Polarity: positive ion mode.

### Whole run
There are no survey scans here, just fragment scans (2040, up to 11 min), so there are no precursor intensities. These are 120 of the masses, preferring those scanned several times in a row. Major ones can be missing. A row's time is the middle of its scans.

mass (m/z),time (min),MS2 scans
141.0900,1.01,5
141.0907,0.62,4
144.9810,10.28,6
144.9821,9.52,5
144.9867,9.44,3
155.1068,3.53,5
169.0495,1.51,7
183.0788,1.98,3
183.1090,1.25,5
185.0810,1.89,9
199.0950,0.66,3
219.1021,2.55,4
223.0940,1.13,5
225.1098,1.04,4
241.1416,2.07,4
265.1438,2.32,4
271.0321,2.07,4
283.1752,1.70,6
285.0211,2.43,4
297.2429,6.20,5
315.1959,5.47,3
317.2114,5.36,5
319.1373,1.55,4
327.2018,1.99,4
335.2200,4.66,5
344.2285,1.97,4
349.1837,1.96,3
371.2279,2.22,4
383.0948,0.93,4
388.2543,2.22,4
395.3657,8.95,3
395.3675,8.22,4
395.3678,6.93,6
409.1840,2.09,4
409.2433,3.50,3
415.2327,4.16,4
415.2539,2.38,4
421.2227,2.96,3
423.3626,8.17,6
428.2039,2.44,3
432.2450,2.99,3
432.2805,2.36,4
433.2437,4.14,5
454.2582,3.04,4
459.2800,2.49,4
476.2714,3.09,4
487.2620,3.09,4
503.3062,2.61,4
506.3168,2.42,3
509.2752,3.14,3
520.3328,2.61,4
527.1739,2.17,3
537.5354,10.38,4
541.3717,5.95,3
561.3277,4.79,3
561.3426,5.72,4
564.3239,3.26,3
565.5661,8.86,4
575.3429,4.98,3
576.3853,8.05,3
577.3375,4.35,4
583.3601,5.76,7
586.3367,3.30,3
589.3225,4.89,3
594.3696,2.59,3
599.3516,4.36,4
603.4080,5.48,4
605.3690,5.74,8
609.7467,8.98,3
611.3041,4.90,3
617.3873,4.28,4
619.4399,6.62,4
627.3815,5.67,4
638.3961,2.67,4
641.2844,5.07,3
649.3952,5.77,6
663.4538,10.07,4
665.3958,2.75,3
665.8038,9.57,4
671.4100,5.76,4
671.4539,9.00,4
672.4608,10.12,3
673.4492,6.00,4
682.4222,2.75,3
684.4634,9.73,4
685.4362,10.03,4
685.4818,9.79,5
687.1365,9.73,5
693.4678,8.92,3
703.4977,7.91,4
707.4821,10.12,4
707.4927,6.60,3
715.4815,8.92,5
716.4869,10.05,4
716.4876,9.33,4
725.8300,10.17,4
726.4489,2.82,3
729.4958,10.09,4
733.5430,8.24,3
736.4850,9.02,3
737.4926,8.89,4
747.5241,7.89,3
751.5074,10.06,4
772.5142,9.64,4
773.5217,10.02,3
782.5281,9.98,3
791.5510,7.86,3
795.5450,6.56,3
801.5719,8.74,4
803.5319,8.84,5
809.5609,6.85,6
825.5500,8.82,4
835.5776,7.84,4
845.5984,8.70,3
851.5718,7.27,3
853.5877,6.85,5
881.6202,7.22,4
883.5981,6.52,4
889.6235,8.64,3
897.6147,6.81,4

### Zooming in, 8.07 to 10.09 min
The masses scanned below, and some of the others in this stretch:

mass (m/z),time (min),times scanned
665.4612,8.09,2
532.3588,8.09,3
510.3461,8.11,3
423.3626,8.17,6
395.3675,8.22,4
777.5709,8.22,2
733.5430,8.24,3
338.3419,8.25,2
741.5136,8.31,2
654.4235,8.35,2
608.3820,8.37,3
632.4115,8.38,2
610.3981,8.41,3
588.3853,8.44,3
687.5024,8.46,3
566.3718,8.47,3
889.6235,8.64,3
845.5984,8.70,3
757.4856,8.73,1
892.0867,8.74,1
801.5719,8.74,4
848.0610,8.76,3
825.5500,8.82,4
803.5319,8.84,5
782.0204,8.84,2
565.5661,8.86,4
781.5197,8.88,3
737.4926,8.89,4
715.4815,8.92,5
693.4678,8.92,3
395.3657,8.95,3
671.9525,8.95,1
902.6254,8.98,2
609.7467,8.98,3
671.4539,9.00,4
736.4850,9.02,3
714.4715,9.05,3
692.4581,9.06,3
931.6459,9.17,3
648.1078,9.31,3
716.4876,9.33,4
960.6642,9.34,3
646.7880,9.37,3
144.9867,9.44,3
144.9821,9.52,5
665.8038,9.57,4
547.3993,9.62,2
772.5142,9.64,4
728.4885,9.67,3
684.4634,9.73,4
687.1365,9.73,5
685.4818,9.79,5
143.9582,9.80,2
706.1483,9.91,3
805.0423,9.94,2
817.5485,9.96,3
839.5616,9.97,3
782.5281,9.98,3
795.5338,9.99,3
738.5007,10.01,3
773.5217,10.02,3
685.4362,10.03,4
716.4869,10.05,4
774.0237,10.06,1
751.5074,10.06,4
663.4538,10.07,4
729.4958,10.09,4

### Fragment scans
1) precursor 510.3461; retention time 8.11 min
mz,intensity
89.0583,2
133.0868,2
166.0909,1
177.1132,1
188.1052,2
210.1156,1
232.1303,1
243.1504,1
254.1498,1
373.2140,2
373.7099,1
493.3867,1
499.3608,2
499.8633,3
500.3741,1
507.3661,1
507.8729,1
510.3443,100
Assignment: Tentative composition C25H54NO5P2+. This scan alone may not settle the call.

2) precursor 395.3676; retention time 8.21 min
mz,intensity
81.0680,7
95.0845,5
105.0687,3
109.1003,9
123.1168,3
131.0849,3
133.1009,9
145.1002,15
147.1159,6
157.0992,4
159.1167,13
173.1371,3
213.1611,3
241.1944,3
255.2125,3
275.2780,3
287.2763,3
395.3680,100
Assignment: Candidate ion formulas, none certain: C29H47+ 0.66. Under C29H47+: assigned ions: 241.1944 C18H25+, 159.1167 C12H15+, 147.1159 C11H15+, 145.1002 C11H13+, 133.1009 C10H13+, 131.0849 C10H11+, 123.1168 C9H15+, 109.1003 C8H13+, 105.0687 C8H9+, 95.0845 C7H11+.

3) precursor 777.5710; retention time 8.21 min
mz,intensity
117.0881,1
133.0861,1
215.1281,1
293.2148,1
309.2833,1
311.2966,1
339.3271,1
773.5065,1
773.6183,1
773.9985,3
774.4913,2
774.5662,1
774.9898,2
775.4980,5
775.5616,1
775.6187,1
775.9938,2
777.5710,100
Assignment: Composition C40H82NaO12+; not identified further. This ion alone may not settle the call.

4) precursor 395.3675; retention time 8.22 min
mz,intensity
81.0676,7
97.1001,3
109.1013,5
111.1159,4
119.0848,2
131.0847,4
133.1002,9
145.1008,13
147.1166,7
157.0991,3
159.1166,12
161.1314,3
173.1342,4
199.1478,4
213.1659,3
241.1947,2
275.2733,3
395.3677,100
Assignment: Tentative composition C29H47+.
Peak assignments: 395.3677 C29H47+ precursor; 275.2733 C20H35+; 241.1947 C18H25+; 199.1478 C15H19+; 161.1314 C12H17+; 159.1166 C12H15+; 147.1166 C11H15+; 145.1008 C11H13+; 133.1002 C10H13+; 131.0847 C10H11+; 119.0848 C9H11+; 111.1159 C8H15+; 109.1013 C8H13+; 97.1001 C7H13+
Chance of each structure: Ikshusterol, CCC(CCC(C)C1CCC2C3C(O)C=C4CC(O)CCC4(C)C3CCC12C)C(C)C as [M+H-2H2O]+ (0.19); Stigmast-4-ene-3,6-diol, CCC(CCC(C)C1CCC2C3CC(O)C4=CC(O)CCC4(C)C3CCC12C)C(C)C as [M+H-2H2O]+ (0.04); CCC(CCC(C)C1CCC2C3C=CC4=CC=CCC4(C)C3CCC12C)C(C)C as [M+H]+ (0.04); none of these (0.73)

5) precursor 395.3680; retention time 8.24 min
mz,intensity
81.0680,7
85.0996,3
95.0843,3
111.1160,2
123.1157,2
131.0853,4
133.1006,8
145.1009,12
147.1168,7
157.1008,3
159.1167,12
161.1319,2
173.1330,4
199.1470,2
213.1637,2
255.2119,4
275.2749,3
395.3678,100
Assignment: Tentative composition C29H47+. Class: Steroids and steroid derivatives.
Peak assignments: 395.3678 C29H47+ precursor; 213.1637 C16H21+; 199.1470 C15H19+; 161.1319 C12H17+; 159.1167 C12H15+; 157.1008 C12H13+; 147.1168 C11H15+; 145.1009 C11H13+; 133.1006 C10H13+; 131.0853 C10H11+; 123.1157 C9H15+; 111.1160 C8H15+; 95.0843 C7H11+
Chance of each structure: Ikshusterol, CCC(CCC(C)C1CCC2C3C(O)C=C4CC(O)CCC4(C)C3CCC12C)C(C)C as [M+H-2H2O]+ (0.19); Stigmast-4-ene-3,6-diol, CCC(CCC(C)C1CCC2C3CC(O)C4=CC(O)CCC4(C)C3CCC12C)C(C)C as [M+H-2H2O]+ (0.04); CCC(CCC(C)C1CCC2C3C=CC4=CC=CCC4(C)C3CCC12C)C(C)C as [M+H]+ (0.04); none of these (0.73)

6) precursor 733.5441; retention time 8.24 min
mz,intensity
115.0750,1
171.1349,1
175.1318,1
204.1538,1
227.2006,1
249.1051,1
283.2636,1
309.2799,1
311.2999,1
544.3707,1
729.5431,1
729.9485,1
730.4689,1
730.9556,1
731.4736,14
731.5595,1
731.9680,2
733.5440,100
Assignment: Tentative composition C38H78NaO11+. This ion alone may not settle the call.

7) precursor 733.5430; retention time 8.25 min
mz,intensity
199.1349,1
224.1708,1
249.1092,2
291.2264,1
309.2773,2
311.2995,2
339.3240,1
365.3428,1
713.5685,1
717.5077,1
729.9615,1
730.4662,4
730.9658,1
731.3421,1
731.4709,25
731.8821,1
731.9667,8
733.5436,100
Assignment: Tentative composition C38H78NaO11+. This ion alone may not settle the call.

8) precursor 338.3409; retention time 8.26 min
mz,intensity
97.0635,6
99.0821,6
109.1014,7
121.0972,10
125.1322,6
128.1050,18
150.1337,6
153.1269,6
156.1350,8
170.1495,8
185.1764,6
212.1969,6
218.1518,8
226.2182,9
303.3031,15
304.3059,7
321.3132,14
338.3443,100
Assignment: Neutral losses: NH3 to 321.3132, H2O + NH3 to 303.3031. Low-mass fragments fit 153.1269 C10H17O+, 125.1322 C9H17+, 109.1014 C8H13+.

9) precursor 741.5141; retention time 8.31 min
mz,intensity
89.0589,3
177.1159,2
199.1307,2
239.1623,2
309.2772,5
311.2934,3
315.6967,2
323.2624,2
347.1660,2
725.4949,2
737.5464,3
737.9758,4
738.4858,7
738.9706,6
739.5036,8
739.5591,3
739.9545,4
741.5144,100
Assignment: Low-mass fragments fit 89.0589 C4H9O2+.

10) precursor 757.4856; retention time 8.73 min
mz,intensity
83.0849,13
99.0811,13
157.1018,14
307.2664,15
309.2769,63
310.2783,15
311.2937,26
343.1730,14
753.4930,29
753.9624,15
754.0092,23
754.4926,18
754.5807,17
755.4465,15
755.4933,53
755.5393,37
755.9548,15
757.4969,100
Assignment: Low-mass fragments fit 83.0849 C6H11+.

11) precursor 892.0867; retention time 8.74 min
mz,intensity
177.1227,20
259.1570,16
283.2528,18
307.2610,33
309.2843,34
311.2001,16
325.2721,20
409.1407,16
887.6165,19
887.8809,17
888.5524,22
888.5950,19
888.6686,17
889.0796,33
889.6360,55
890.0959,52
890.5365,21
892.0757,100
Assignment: Unassigned.

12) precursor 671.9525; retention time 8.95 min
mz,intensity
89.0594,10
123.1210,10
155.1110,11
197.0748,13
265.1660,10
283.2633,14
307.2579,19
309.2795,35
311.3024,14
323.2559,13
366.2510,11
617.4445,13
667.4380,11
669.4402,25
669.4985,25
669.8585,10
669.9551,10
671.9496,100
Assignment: Low-mass fragments fit 89.0594 C4H9O2+.

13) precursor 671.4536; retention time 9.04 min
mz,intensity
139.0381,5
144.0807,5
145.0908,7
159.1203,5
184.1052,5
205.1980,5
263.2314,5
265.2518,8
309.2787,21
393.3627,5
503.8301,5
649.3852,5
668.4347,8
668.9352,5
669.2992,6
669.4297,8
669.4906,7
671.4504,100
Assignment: Low-mass fragments fit 144.0807 C10H10N+.

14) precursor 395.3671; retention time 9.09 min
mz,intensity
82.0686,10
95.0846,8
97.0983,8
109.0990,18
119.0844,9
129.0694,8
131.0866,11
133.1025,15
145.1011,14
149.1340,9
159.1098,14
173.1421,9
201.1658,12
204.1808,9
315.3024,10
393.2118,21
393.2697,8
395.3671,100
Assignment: Composition C29H47+; not identified further. This scan alone may not settle the call.

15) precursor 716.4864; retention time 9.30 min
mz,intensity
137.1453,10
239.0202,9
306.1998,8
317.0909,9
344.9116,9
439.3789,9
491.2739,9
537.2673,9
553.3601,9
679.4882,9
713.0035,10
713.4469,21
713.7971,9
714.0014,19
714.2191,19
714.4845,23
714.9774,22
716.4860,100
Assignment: Tentative composition C38H71NO9P+. This scan alone may not settle the call.

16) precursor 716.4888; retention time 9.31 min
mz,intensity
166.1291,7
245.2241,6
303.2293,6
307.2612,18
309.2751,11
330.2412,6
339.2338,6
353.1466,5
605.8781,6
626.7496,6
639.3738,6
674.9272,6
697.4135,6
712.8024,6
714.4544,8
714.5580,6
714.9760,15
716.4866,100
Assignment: Tentative composition C38H71NO9P+. This scan alone may not settle the call.

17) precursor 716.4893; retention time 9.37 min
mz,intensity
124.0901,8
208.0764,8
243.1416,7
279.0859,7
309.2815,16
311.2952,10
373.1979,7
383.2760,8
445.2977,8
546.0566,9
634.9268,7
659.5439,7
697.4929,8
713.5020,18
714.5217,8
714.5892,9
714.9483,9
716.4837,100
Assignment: Tentative composition C38H71NO9P+. This scan alone may not settle the call.

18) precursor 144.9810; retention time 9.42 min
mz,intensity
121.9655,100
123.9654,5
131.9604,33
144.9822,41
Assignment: Likely inorganic or metal-containing ion.

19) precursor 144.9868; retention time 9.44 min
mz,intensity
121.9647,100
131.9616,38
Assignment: Likely inorganic or metal-containing ion.

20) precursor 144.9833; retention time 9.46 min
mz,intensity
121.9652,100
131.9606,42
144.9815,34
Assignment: Likely inorganic or metal-containing ion.

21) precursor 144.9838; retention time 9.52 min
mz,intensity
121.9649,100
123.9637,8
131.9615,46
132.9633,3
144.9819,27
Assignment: Tentative composition C5H2N2NaS+. The call may need more than this one scan. Much of the strong signal is not assigned to this ion.

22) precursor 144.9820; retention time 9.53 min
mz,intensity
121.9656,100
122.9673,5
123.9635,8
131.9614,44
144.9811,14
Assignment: Likely inorganic or metal-containing ion.

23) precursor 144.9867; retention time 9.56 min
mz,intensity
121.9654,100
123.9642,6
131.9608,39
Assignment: Likely inorganic or metal-containing ion.

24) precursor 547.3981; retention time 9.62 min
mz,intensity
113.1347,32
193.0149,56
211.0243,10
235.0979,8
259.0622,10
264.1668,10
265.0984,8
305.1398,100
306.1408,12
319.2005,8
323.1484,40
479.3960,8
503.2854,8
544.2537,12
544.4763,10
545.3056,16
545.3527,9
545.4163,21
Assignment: Composition C33H55O6+; not identified further.

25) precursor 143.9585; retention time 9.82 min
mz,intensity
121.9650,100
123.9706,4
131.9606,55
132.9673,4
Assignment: Likely inorganic or metal-containing ion. This scan alone may not settle the call.

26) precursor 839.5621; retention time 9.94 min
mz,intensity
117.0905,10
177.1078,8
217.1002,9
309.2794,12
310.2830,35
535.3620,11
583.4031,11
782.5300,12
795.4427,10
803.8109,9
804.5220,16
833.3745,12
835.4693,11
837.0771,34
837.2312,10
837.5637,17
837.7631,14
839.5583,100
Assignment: Neutral losses: H2O + NH3 to 804.5220. Low-mass fragments fit 117.0905 C6H13O2+.

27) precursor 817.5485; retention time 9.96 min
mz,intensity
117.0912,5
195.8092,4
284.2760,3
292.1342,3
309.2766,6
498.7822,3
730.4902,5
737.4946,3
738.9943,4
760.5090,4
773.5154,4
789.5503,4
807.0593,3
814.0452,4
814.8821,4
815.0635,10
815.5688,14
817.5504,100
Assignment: Neutral losses: CO to 789.5503. Low-mass fragments fit 117.0912 C6H13O2+.

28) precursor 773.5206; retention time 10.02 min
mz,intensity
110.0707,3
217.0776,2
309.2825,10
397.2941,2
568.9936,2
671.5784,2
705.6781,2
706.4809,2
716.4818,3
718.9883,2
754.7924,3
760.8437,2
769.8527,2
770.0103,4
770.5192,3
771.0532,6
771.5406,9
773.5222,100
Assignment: Low-mass fragments fit 110.0707 C5H8N3+.

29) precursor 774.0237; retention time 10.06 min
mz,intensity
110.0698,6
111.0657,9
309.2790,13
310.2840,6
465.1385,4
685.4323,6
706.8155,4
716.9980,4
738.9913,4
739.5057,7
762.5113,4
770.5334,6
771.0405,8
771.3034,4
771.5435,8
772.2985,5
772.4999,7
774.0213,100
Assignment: Low-mass fragments fit 111.0657 C4H7N4+.

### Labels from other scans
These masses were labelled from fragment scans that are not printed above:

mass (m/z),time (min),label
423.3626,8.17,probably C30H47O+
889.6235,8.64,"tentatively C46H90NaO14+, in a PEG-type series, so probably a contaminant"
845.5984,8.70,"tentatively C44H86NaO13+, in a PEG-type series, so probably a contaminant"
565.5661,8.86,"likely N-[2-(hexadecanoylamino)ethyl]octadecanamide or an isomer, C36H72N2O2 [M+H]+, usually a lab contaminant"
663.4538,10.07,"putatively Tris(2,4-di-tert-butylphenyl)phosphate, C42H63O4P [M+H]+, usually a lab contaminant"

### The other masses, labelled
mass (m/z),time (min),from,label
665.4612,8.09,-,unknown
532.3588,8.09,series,"likely an ethoxylated polymer, in a series 44.026 Da apart in neutral mass"
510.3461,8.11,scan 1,"tentatively C25H54NO5P2+, in a PEG-type series, so probably a contaminant"
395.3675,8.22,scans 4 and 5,tentatively C29H47+
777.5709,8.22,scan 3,probably C40H82NaO12+
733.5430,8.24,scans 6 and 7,tentatively C38H78NaO11+
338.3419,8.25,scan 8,unknown
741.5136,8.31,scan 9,unknown
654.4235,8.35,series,"likely an ethoxylated polymer, in a series 44.026 Da apart in neutral mass"
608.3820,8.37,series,"likely an ethoxylated polymer, in a series 44.026 Da apart in neutral mass"
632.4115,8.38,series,"likely an ethoxylated polymer, in a series 44.026 Da apart in neutral mass"
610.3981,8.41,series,"likely an ethoxylated polymer, in a series 44.026 Da apart in neutral mass"
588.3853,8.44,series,"likely an ethoxylated polymer, in a series 44.026 Da apart in neutral mass"
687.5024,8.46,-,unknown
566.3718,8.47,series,"likely an ethoxylated polymer, in a series 44.026 Da apart in neutral mass"
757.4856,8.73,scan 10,unknown
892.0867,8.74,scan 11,unknown
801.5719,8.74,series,"likely an ethoxylated polymer, in a series 44.026 Da apart in neutral mass"
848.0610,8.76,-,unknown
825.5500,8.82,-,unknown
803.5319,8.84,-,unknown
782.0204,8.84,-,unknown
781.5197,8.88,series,"likely an ethoxylated polymer, in a series 44.026 Da apart in neutral mass"
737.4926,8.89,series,"likely an ethoxylated polymer, in a series 44.026 Da apart in neutral mass"
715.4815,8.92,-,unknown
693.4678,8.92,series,"likely an ethoxylated polymer, in a series 44.026 Da apart in neutral mass"
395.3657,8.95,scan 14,probably C29H47+
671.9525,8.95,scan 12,unknown
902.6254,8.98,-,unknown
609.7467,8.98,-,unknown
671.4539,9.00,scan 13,unknown
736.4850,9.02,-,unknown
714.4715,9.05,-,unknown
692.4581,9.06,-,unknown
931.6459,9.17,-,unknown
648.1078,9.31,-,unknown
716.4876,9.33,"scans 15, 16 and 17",tentatively C38H71NO9P+
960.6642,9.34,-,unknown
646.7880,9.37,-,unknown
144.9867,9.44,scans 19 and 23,probably an inorganic or metal-containing ion
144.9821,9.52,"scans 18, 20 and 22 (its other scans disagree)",probably an inorganic or metal-containing ion
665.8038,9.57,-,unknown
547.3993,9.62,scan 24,probably C33H55O6+
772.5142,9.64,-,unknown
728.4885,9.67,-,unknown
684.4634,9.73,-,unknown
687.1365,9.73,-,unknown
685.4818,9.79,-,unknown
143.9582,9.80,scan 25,probably an inorganic or metal-containing ion
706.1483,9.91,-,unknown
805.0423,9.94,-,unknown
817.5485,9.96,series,"likely an ethoxylated polymer, in a series 44.026 Da apart in neutral mass"
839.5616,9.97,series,"likely an ethoxylated polymer, in a series 44.026 Da apart in neutral mass"
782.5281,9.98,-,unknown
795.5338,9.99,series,"likely an ethoxylated polymer, in a series 44.026 Da apart in neutral mass"
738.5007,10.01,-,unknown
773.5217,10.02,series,"likely an ethoxylated polymer, in a series 44.026 Da apart in neutral mass"
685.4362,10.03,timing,"probably [M+Na]+ of the molecule that gives 663.4538 (putatively Tris(2,4-di-tert-butylphenyl)phosphate), usually a lab contaminant"
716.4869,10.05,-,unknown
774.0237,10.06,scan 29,unknown
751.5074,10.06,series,"likely an ethoxylated polymer, in a series 44.026 Da apart in neutral mass"
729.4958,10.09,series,"likely an ethoxylated polymer, in a series 44.026 Da apart in neutral mass"

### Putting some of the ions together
- At 10.07 min, 2 masses probably come from one molecule, putatively Tris(2,4-di-tert-butylphenyl)phosphate (C42H63O4P), usually a lab contaminant: 663.4538 [M+H]+ and 685.4362 [M+Na]+.